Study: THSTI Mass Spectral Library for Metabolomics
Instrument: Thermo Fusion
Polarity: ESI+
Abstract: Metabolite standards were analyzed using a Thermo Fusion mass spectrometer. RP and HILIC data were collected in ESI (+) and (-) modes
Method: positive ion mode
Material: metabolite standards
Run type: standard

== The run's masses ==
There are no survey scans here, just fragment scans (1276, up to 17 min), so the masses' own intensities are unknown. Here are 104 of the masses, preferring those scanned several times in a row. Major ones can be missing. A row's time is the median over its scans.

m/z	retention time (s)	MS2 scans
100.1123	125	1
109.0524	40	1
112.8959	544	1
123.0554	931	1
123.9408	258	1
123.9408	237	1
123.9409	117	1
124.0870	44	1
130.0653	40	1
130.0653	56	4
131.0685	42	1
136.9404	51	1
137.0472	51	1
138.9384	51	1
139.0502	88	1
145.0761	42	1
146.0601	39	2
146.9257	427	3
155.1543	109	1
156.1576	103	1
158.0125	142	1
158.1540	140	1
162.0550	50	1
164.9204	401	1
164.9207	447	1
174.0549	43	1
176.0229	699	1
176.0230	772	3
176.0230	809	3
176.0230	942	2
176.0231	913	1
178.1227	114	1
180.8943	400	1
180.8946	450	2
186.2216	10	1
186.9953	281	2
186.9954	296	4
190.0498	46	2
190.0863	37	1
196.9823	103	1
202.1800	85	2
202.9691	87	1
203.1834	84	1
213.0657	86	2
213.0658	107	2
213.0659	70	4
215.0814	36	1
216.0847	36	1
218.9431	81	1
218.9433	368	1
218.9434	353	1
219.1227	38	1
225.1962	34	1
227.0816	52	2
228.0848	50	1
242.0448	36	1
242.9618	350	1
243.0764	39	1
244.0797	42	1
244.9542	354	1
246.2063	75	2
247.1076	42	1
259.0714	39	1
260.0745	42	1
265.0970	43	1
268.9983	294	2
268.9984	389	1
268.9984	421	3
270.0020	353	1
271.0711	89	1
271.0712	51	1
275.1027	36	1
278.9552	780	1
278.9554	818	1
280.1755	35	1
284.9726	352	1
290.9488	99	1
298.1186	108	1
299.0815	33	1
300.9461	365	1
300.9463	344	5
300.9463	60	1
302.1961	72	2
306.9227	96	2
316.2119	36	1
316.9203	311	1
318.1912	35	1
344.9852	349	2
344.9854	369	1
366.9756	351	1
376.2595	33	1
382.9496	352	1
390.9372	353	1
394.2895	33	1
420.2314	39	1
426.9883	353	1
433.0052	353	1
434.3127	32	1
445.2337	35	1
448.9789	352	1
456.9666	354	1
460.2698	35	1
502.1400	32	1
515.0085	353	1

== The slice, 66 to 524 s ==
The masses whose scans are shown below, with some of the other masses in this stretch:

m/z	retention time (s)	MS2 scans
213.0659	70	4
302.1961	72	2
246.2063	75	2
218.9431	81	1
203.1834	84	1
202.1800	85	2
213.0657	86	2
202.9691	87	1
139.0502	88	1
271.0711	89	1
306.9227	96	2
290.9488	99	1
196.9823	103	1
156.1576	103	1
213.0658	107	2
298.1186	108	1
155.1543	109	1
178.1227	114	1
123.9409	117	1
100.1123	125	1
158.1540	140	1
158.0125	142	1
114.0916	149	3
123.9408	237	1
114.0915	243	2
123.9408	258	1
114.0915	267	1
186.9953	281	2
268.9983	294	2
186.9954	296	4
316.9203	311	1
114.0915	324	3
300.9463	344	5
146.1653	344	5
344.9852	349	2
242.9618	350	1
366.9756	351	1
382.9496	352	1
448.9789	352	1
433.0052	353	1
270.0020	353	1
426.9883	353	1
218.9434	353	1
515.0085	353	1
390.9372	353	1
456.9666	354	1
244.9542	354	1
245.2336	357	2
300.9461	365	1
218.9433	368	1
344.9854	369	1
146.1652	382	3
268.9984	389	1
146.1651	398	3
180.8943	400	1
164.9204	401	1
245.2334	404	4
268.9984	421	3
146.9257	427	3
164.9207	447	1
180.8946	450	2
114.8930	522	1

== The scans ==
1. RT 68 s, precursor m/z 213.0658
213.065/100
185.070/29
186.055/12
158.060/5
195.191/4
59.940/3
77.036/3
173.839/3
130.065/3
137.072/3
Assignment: Peaks explained: 186.055 C11H8NO2+, 185.070 C11H9N2O+. [M+H]+ of C12H8N2O2, probably 2-Amino-3H-phenoxazin-3-one, Nc1cc2nc3ccccc3oc-2cc1=O. Confidence 0.89. Likely class: Benzoxazines.
Possible structures for C12H8N2O2 [M+H]+ (probability): 2-Amino-3H-phenoxazin-3-one, Nc1cc2nc3ccccc3oc-2cc1=O 89% | not listed 11%

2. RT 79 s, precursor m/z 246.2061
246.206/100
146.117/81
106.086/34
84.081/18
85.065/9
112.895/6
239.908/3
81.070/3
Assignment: C13H28NO3+; most likely C13H27NO3 as [M+H]+. No structure assigned. Confidence 0.99.
Possible structures for C13H27NO3 [M+H]+ (probability): CC1(C)CC(O)CC(C)(C)N1CCOCCO (in silico) 17% | CC(C)(O)CON1C(C)(C)CC(O)CC1(C)C 9% | not listed 74%

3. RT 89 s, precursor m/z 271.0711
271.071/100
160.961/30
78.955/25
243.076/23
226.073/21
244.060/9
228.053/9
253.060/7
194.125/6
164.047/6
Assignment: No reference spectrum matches. No formula scored well. Neutral losses: H2O to 253.060, HCN to 244.060, CO to 243.076.

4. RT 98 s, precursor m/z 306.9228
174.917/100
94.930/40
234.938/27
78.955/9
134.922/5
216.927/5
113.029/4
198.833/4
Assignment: Reads as inorganic or metal-containing ion. Confidence 0.80.

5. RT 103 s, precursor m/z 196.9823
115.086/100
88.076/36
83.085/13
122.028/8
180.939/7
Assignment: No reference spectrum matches. No formula scored well.

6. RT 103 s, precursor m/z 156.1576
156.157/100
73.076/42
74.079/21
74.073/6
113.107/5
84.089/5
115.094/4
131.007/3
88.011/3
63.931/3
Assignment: Composition C9H19N2+; not identified further. The selected precursor is its M+1 isotope peak. Confidence 0.97.

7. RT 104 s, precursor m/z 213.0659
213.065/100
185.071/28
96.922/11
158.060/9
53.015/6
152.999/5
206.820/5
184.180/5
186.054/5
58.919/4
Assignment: Fragments: 185.071 C11H9N2O+, 158.060 C10H8NO+. Tentatively 2-Amino-3H-phenoxazin-3-one, Nc1cc2nc3ccccc3oc-2cc1=O (C12H8N2O2, [M+H]+).

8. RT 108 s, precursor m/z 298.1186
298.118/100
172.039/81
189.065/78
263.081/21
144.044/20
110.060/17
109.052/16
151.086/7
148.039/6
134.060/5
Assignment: C16H16N3O3+; most likely C16H15N3O3 as [M+H]+. No structure assigned. Confidence 0.97. Likely class: Benzodiazepines.

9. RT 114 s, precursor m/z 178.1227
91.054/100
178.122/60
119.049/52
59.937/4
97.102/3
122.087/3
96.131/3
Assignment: Peaks explained: 119.049 C8H7O+, 91.054 C7H7+. Composition C11H16NO+; not identified further. Confidence 1.00.

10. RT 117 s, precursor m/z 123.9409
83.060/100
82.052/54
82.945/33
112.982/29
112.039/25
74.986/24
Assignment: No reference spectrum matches. No formula scored well.

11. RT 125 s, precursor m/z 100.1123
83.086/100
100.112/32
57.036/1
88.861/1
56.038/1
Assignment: Composition C6H14N+; not identified further. Confidence 1.00.

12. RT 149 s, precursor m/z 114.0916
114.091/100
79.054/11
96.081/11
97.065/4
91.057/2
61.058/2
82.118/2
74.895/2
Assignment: Composition C6H12NO+; not identified further. Confidence 1.00.

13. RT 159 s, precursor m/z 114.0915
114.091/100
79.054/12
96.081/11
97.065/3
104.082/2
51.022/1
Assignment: Fragment formulas: 96.081 C6H10N+, 79.054 C6H7+. Composition C6H12NO+; not identified further. Confidence 1.00.

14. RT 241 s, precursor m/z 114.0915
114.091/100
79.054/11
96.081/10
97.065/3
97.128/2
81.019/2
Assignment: C6H12NO+; most likely C6H11NO as [M+H]+. No structure assigned. Confidence 0.93.
Possible structures for C6H11NO [M+H]+ (probability): Caprolactam, OC1=NCCCCC1 41% | Cyclohexanone oxime, ON=C1CCCCC1 12% | not listed 47%

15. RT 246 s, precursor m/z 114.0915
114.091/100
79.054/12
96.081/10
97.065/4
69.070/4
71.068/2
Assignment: Composition C6H12NO+; not identified further. Confidence 1.00.

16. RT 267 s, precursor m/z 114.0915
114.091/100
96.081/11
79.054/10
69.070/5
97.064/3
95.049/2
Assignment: Assigned ions: 97.064 C6H9O+, 96.081 C6H10N+, 79.054 C6H7+, 69.070 C5H9+. Composition C6H12NO+; not identified further. Confidence 1.00.

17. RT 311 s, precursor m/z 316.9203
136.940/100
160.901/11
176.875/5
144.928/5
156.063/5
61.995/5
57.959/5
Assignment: Reads as inorganic or metal-containing ion. Confidence 0.80.

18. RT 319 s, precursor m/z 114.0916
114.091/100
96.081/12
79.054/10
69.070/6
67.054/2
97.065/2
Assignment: Composition C6H12NO+; not identified further. Confidence 1.00.

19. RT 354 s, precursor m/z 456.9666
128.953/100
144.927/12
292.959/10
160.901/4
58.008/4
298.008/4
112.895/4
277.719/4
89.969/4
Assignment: Reads as inorganic or metal-containing ion. Confidence 0.80.

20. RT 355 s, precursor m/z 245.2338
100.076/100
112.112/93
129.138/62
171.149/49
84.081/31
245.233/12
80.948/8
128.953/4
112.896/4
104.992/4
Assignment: Fragment formulas: 171.149 C9H19N2O+, 129.138 C7H17N2+, 112.112 C7H14N+, 100.076 C5H10NO+, 84.081 C5H10N+. [M+H]+, C12H28N4O, CC(O)=NCCCNCCCCNCCCN, N1-acetylspermine [level 2]. Belongs to Carboxylic acids and derivatives.

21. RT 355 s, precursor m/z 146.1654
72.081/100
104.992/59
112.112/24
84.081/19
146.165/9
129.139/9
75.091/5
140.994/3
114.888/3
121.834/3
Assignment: Fragments: 129.139 C7H17N2+, 75.091 C3H11N2+, 72.081 C4H10N+. Best structure, with high confidence: spermidine, NCCCCNCCCN (C7H19N3, [M+H]+). Much of the strong signal is not assigned to this ion.

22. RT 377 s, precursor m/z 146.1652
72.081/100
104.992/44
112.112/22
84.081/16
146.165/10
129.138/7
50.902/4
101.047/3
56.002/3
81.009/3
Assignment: Best structure, with high confidence: spermidine, NCCCCNCCCN (C7H19N3, [M+H]+). Confidence 0.94. Likely class: Organonitrogen compounds.
Possible structures for C7H19N3 [M+H]+ (probability): spermidine, NCCCCNCCCN 94% | not listed 6%

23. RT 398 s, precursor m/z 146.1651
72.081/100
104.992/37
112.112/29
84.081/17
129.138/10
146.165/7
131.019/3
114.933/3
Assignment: Assigned product ions: 129.138 C7H17N2+, 72.081 C4H10N+. Best structure, with high confidence: spermidine, NCCCCNCCCN (C7H19N3, [M+H]+). Confidence 0.96. Likely class: Organonitrogen compounds.
Possible structures for C7H19N3 [M+H]+ (probability): spermidine, NCCCCNCCCN 96% | not listed 4%

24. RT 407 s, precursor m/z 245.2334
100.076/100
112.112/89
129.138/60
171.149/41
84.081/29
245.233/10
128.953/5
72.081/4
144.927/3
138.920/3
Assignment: [M+H]+, C12H28N4O, CC(O)=NCCCNCCCCNCCCN, N1-acetylspermine [level 2]. Class: Carboxylic acids and derivatives.

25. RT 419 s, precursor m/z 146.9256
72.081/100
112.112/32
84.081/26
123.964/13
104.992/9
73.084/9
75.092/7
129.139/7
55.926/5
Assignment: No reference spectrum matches. No formula scored well.

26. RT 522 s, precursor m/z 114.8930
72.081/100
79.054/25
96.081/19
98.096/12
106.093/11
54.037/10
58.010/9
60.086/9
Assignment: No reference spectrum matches. No formula scored well.

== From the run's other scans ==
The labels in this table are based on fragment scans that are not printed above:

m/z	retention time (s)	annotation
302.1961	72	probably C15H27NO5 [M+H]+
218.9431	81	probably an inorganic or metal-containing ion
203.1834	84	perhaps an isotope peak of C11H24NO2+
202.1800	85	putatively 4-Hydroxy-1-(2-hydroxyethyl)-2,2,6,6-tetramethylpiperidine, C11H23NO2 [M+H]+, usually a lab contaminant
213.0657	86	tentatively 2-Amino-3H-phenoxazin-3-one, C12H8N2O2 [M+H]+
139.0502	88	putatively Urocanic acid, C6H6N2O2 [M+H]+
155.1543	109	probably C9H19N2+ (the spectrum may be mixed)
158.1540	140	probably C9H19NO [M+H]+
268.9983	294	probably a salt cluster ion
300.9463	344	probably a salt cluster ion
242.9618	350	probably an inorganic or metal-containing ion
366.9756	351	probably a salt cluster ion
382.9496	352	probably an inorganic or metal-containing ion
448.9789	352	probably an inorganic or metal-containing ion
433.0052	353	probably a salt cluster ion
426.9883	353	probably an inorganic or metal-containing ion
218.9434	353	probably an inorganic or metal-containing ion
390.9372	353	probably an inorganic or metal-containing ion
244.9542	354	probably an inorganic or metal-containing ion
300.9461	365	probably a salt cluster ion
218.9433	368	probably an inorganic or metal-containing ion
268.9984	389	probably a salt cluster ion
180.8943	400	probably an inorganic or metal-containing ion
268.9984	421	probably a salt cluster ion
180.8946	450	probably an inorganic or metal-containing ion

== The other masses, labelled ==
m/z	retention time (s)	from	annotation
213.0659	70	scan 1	likely 2-Amino-3H-phenoxazin-3-one, C12H8N2O2 [M+H]+
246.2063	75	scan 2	probably C13H27NO3 [M+H]+
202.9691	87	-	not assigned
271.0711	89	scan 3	not assigned
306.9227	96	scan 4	probably an inorganic or metal-containing ion
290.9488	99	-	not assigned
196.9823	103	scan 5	not assigned
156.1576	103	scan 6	perhaps an isotope peak of C9H19N2+
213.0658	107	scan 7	tentatively 2-Amino-3H-phenoxazin-3-one, C12H8N2O2 [M+H]+
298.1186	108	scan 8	probably C16H15N3O3 [M+H]+
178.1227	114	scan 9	C11H16NO+
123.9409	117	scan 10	not assigned
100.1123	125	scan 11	C6H14N+
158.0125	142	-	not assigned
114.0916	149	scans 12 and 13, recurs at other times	C6H12NO+ (perhaps background, or a peak's tail)
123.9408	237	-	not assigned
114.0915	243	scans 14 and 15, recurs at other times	probably C6H11NO [M+H]+ (perhaps background, or a peak's tail)
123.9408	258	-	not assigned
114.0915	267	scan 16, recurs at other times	C6H12NO+ (perhaps background, or a peak's tail)
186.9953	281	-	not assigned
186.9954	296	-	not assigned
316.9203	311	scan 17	probably an inorganic or metal-containing ion
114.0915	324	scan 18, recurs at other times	C6H12NO+ (perhaps background, or a peak's tail)
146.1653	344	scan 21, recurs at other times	likely spermidine, C7H19N3 [M+H]+ (the spectrum may be mixed) (perhaps background, or a peak's tail)
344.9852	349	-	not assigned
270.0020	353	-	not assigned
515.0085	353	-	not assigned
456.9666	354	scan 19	probably an inorganic or metal-containing ion
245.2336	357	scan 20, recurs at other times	putatively N1-acetylspermine, C12H28N4O [M+H]+ (perhaps background, or a peak's tail)
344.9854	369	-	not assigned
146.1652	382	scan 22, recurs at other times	spermidine, C7H19N3 [M+H]+ (perhaps background, or a peak's tail)
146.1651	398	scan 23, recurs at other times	spermidine, C7H19N3 [M+H]+ (perhaps background, or a peak's tail)
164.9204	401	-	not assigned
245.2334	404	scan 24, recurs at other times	putatively N1-acetylspermine, C12H28N4O [M+H]+ (perhaps background, or a peak's tail)
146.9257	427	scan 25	not assigned
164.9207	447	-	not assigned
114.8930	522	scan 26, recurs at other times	not assigned (perhaps background, or a peak's tail)